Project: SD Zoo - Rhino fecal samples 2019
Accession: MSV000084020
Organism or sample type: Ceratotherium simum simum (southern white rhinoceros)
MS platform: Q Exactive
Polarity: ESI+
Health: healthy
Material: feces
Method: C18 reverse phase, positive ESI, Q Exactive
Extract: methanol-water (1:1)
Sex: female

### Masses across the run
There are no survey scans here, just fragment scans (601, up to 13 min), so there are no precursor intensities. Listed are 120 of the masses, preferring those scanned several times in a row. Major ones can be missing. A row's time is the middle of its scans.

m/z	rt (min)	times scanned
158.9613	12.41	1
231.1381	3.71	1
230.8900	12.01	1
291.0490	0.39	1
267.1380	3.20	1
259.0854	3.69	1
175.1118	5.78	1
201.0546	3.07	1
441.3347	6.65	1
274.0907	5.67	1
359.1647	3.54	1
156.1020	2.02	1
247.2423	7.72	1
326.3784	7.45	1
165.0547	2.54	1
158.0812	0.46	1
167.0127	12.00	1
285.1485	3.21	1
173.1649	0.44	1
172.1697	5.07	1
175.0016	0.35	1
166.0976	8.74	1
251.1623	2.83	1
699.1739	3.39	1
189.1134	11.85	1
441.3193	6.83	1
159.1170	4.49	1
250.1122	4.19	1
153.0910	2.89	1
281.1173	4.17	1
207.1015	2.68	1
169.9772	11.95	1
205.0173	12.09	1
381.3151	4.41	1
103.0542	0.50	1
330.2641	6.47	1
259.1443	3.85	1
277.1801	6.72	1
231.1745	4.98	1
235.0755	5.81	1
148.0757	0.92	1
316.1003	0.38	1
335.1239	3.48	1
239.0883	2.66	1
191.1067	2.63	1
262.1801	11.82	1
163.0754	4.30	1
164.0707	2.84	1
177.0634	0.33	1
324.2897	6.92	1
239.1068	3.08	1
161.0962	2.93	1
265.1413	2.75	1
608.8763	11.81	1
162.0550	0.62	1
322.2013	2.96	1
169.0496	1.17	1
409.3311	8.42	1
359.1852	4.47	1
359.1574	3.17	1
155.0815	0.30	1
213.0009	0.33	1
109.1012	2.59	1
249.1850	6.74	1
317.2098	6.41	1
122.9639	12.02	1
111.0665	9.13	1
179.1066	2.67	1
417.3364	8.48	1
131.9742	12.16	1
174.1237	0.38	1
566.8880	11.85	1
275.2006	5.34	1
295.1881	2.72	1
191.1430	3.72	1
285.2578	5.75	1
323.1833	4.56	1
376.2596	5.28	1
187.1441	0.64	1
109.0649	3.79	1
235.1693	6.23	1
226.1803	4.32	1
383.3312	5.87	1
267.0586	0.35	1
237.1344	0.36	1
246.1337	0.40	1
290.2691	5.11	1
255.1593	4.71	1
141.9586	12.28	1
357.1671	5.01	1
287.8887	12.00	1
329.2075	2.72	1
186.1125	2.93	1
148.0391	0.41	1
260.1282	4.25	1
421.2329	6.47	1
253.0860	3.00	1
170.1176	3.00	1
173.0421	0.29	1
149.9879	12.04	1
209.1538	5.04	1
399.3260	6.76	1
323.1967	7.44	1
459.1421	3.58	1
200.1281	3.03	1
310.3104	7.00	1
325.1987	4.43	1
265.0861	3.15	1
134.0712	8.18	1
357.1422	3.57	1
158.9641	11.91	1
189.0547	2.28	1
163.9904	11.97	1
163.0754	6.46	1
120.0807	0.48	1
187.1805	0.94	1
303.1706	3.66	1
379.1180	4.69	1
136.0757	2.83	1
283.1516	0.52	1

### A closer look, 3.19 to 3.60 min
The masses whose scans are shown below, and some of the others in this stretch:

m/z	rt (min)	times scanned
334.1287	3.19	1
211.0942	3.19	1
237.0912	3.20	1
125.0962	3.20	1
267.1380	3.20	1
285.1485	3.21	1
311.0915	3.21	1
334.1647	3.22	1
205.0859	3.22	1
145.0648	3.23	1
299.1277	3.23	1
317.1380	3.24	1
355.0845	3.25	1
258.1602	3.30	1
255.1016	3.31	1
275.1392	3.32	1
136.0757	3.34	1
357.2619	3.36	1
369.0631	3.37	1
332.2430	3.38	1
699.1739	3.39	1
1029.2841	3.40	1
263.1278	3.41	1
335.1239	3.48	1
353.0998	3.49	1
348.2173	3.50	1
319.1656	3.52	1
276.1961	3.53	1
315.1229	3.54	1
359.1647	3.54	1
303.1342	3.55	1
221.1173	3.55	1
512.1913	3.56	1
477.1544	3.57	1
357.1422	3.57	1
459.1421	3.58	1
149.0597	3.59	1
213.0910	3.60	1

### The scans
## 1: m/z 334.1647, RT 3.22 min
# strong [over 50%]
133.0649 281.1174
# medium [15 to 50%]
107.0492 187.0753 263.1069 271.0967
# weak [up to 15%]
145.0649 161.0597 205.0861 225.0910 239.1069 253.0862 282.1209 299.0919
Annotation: Likely formula C18H20O5 ([M+NH4]+, ion C18H24NO5+). Estimated probability 0.96.
Peak formulas, by exact mass:
281.1174 C18H17O3+
271.0967 C16H15O4+
263.1069 C18H15O2+
253.0862 C16H13O3+
239.1069 C16H15O2+
225.0910 C15H13O2+
205.0861 C12H13O3+
187.0753 C12H11O2+
161.0597 C10H9O2+
145.0649 C10H9O+
133.0649 C9H9O+
107.0492 C7H7O+

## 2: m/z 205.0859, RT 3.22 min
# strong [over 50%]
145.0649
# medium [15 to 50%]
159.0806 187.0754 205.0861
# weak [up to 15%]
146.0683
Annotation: Ion formula C12H13O3+; adduct and structure open. Estimated probability 1.00.
Peak formulas, by exact mass:
205.0861 precursor
187.0754 C12H11O2+
159.0806 C11H11O+
145.0649 C10H9O+

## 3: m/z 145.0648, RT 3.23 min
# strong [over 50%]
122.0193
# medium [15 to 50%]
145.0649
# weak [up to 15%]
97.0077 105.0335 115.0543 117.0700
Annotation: Ion formula C10H9O+; adduct and structure open. May be an in-source fragment. Some main peaks are unassigned, so the spectrum may be mixed.

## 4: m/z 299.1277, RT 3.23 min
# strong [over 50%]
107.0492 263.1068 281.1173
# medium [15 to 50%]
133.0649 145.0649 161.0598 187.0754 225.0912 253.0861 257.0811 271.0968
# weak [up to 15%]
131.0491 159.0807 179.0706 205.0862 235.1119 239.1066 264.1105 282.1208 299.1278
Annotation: Appears at about the same time as scan 1, and together they fit one molecule, C18H20O5, as [M+NH4]+ there and [M+H-H2O]+ here. From this scan alone: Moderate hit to Enterolactone, O=C1OCC(Cc2cccc(O)c2)C1Cc1cccc(O)c1; C18H18O4 as [M+H]+. The formula is firmer than the structure. (Furanoid lignans).
Peak formulas, by exact mass:
299.1278 precursor
281.1173 C18H17O3+
263.1068 C18H15O2+
239.1066 C16H15O2+
235.1119 C17H15O+
205.0862 C12H13O3+
187.0754 C12H11O2+
179.0706 C10H11O3+
161.0598 C10H9O2+
159.0807 C11H11O+
145.0649 C10H9O+
133.0649 C9H9O+
107.0492 C7H7O+

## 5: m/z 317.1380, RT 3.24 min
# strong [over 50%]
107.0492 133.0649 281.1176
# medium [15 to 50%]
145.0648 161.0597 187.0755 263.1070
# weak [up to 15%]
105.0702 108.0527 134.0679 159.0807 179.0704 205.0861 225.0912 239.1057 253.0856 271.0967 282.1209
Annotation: Elutes with scan 1, and together they fit one molecule, C18H20O5, as [M+NH4]+ there and [M+H]+ here. The ion is then C18H21O5+.
Peak formulas, by exact mass:
281.1176 C18H17O3+
271.0967 C16H15O4+
263.1070 C18H15O2+
253.0856 C16H13O3+
225.0912 C15H13O2+
205.0861 C12H13O3+
187.0755 C12H11O2+
179.0704 C10H11O3+
161.0597 C10H9O2+
159.0807 C11H11O+
145.0648 C10H9O+
133.0649 C9H9O+
107.0492 C7H7O+
105.0702 C8H9+

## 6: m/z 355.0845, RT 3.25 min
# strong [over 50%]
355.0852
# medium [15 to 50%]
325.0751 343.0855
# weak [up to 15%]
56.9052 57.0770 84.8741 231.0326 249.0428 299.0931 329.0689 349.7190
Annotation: Ranked ion formulas (unconfirmed): C16H19O7S+ 0.83. If right, neutral C16H18O7S, [M+H]+. Under C16H19O7S+: assigned ions: 329.0689 C14H17O7S+, 325.0751 C15H17O6S+, 249.0428 C9H13O6S+, 231.0326 C9H11O5S+. Precursor loses CH2O to 325.0751.

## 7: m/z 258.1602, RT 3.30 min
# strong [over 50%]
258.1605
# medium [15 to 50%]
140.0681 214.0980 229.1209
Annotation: Likely formula C15H19N3O ([M+H]+, ion C15H20N3O+). Estimated probability 0.93.
Peak formulas, by exact mass:
258.1605 precursor
229.1209 C13H15N3O+•
214.0980 C12H12N3O+

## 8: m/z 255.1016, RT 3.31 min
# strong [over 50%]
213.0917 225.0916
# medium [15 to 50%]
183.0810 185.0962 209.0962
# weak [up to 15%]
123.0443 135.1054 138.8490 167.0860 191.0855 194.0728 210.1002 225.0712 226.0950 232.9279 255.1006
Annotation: Likely formula C16H14O3 ([M+H]+, ion C16H15O3+). Estimated probability 0.92.
Peak formulas, by exact mass:
255.1006 precursor
225.0916 C15H13O2+
213.0917 C14H13O2+
209.0962 C15H13O+
191.0855 C15H11+
185.0962 C13H13O+
183.0810 C13H11O+
167.0860 C13H11+
123.0443 C7H7O2+

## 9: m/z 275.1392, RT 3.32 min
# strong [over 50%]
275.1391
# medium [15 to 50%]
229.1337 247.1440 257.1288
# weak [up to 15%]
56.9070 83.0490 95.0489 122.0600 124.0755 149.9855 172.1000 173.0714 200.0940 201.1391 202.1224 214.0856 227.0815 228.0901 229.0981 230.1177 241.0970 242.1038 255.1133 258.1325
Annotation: Likely formula C15H18N2O3 ([M+H]+, ion C15H19N2O3+). Estimated probability 0.95.
Peak formulas, by exact mass:
275.1391 precursor
257.1288 C15H17N2O2+
247.1440 C14H19N2O2+
241.0970 C14H13N2O2+
230.1177 C14H16NO2+
229.1337 C14H17N2O+
229.0981 C13H13N2O2+
227.0815 C13H11N2O2+
214.0856 C13H12NO2+
202.1224 C13H16NO+
201.1391 C13H17N2+
173.0714 C10H9N2O+
124.0755 C7H10NO+
122.0600 C7H8NO+
95.0489 C6H7O+
83.0490 C5H7O+

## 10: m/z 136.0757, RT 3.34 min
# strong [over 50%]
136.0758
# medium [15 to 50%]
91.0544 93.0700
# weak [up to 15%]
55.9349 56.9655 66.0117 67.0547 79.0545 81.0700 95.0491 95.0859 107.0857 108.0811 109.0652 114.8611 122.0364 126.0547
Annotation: Ion formula C8H10NO+; adduct and structure open. Estimated probability 1.00.
Peak formulas, by exact mass:
136.0758 precursor
109.0652 C7H9O+
108.0811 C7H10N+
95.0491 C6H7O+
93.0700 C7H9+
91.0544 C7H7+
81.0700 C6H9+
79.0545 C6H7+
67.0547 C5H7+

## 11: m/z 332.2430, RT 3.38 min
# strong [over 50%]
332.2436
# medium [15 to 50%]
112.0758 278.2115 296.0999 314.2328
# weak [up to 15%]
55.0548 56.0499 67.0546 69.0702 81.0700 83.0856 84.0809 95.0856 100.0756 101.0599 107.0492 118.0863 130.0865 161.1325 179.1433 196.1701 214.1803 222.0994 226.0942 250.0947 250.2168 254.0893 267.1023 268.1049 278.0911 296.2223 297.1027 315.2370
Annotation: Likely formula C17H33NO5 ([M+H]+, ion C17H34NO5+). Estimated probability 0.97. Likely class: Fatty Acyls.
Peak formulas, by exact mass:
332.2436 precursor
314.2328 C17H32NO4+
296.2223 C17H30NO3+
278.2115 C17H28NO2+
250.2168 C16H28NO+
214.1803 C12H24NO2+
196.1701 C12H22NO+
179.1433 C12H19O+
161.1325 C12H17+
130.0865 C6H12NO2+
118.0863 C5H12NO2+
112.0758 C6H10NO+
107.0492 C7H7O+
101.0599 C5H9O2+
100.0756 C5H10NO+
95.0856 C7H11+
84.0809 C5H10N+
83.0856 C6H11+
81.0700 C6H9+
69.0702 C5H9+
67.0546 C5H7+
56.0499 C3H6N+
55.0548 C4H7+
Structure candidates for C17H33NO5 [M+H]+, most likely first:
O=C(O)CCCCCCCCCC(O)CNCCCCC(=O)O (in silico) (11%)
something else (89%)

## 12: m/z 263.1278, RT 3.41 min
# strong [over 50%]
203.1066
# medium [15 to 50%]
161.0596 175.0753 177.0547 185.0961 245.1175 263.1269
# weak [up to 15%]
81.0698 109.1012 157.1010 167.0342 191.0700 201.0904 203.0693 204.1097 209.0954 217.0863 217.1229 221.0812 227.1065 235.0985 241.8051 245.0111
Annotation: Ion formula C15H19O4+; adduct and structure open. Estimated probability 0.99.
Peak formulas, by exact mass:
263.1269 precursor
245.1175 C15H17O3+
227.1065 C15H15O2+
221.0812 C12H13O4+
217.1229 C14H17O2+
217.0863 C13H13O3+
209.0954 C15H13O+
203.1066 C13H15O2+
201.0904 C13H13O2+
191.0700 C11H11O3+
185.0961 C13H13O+
177.0547 C10H9O3+
175.0753 C11H11O2+
167.0342 C8H7O4+
161.0596 C10H9O2+
157.1010 C12H13+
109.1012 C8H13+
81.0698 C6H9+

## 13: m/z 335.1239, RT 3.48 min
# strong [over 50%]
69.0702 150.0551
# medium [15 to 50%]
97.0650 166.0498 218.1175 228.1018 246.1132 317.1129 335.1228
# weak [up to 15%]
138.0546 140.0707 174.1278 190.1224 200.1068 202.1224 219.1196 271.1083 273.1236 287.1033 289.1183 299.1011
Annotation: Ion formula C16H19N2O6+; adduct and structure open. Estimated probability 0.95.
Peak formulas, by exact mass:
335.1228 precursor
317.1129 C16H17N2O5+
289.1183 C15H17N2O4+
287.1033 C15H15N2O4+
273.1236 C15H17N2O3+
271.1083 C15H15N2O3+
246.1132 C14H16NO3+
228.1018 C14H14NO2+
218.1175 C13H16NO2+
202.1224 C13H16NO+
200.1068 C13H14NO+
190.1224 C12H16NO+
174.1278 C12H16N+
166.0498 C8H8NO3+
150.0551 C8H8NO2+
140.0707 C7H10NO2+
138.0546 C7H8NO2+
97.0650 C6H9O+
69.0702 C5H9+

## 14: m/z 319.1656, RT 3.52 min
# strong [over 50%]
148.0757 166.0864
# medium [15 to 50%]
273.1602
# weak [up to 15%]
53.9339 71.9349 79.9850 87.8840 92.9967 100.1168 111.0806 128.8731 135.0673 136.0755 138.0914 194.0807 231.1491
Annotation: Likely formula C17H22N2O4 ([M+H]+, ion C17H23N2O4+). Estimated probability 0.91.
Peak formulas, by exact mass:
273.1602 C16H21N2O2+
231.1491 C14H19N2O+
194.0807 C10H12NO3+
166.0864 C9H12NO2+
148.0757 C9H10NO+
138.0914 C8H12NO+
136.0755 C8H10NO+
111.0806 C7H11O+

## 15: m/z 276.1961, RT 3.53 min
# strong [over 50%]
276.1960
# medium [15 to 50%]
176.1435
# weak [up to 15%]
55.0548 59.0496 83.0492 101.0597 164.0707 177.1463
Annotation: Ion formula C17H26NO2+; adduct and structure open. Estimated probability 0.99.
Peak formulas, by exact mass:
276.1960 precursor
176.1435 C12H18N+
164.0707 C9H10NO2+
101.0597 C5H9O2+
83.0492 C5H7O+
59.0496 C3H7O+
55.0548 C4H7+

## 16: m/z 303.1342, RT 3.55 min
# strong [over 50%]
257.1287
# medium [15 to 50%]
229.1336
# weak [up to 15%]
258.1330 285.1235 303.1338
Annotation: Likely formula C16H18N2O4 ([M+H]+, ion C16H19N2O4+). Estimated probability 0.93.
Peak formulas, by exact mass:
303.1338 precursor
285.1235 C16H17N2O3+
257.1287 C15H17N2O2+
229.1336 C14H17N2O+
Structure candidates for C16H18N2O4 [M+H]+, most likely first:
C=CC1=C(C)C(=CC2=C(C)C(CCC(=O)O)C(=O)N2)NC1=O (10%)
CCC1=C(C)C(=O)NC1=CC1=NC(=O)C(CCC(=O)O)=C1C (in silico) (7%)
something else (83%)

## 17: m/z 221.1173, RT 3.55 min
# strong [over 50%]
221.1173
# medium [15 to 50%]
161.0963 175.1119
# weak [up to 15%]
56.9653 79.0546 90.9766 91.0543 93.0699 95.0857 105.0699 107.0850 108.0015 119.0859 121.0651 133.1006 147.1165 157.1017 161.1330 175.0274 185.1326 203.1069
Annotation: Likely formula C13H16O3 ([M+H]+, ion C13H17O3+). Estimated probability 0.75.
Peak formulas, by exact mass:
221.1173 precursor
203.1069 C13H15O2+
175.1119 C12H15O+
161.0963 C11H13O+
157.1017 C12H13+
147.1165 C11H15+
133.1006 C10H13+
121.0651 C8H9O+
119.0859 C9H11+
107.0850 C8H11+
105.0699 C8H9+
95.0857 C7H11+
93.0699 C7H9+
91.0543 C7H7+
79.0546 C6H7+

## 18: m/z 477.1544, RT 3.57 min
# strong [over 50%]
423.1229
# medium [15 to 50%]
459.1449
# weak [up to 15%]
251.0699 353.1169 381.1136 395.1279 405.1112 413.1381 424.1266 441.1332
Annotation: Likely formula C27H24O8 ([M+H]+, ion C27H25O8+). Estimated probability 0.90.
Peak formulas, by exact mass:
459.1449 C27H23O7+
441.1332 C27H21O6+
423.1229 C27H19O5+
413.1381 C26H21O5+
395.1279 C26H19O4+
353.1169 C24H17O3+
251.0699 C16H11O3+

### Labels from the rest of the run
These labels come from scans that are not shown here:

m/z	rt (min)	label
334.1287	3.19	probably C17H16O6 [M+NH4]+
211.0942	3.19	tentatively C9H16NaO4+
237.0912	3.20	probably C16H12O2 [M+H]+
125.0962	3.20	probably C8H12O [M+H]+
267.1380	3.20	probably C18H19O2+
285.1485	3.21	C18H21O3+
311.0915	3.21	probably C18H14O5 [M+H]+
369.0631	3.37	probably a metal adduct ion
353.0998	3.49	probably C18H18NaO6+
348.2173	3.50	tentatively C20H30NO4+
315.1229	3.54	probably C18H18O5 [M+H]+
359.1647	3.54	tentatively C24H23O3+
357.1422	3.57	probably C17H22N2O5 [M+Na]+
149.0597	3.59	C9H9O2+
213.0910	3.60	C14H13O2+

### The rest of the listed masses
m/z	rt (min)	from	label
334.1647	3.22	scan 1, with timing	probably [M+NH4]+ of the molecule that gives 317.1380 (C18H20O5)
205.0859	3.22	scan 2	C12H13O3+
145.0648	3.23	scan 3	probably C10H9O+ (the spectrum may be mixed)
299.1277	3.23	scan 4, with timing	tentatively Enterolactone or an isomer, C18H18O4 [M+H]+, though it may just be [M+H-H2O]+ of the molecule that gives 317.1380 (C18H20O5)
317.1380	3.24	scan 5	probably C18H20O5 [M+H]+
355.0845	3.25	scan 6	unknown
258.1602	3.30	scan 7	probably C15H19N3O [M+H]+
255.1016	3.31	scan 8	probably C16H14O3 [M+H]+
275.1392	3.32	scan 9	probably C15H18N2O3 [M+H]+
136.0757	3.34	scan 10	C8H10NO+
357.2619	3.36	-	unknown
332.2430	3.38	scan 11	probably C17H33NO5 [M+H]+
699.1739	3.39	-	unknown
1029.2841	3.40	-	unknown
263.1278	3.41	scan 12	C15H19O4+
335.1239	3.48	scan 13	C16H19N2O6+
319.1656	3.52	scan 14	probably C17H22N2O4 [M+H]+
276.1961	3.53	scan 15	C17H26NO2+
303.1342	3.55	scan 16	probably C16H18N2O4 [M+H]+
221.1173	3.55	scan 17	probably C13H16O3 [M+H]+
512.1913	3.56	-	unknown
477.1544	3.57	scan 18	probably C27H24O8 [M+H]+
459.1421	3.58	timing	probably [M+H-H2O]+ of the molecule that gives 477.1544 (C27H24O8)

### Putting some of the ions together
- At 3.24 min, 2 masses probably come from one molecule, C18H20O5: 317.1380 [M+H]+ and 334.1647 [M+NH4]+.
- At 3.57 min, 2 masses probably come from one molecule, C27H24O8: 477.1544 [M+H]+ and 459.1421 [M+H-H2O]+.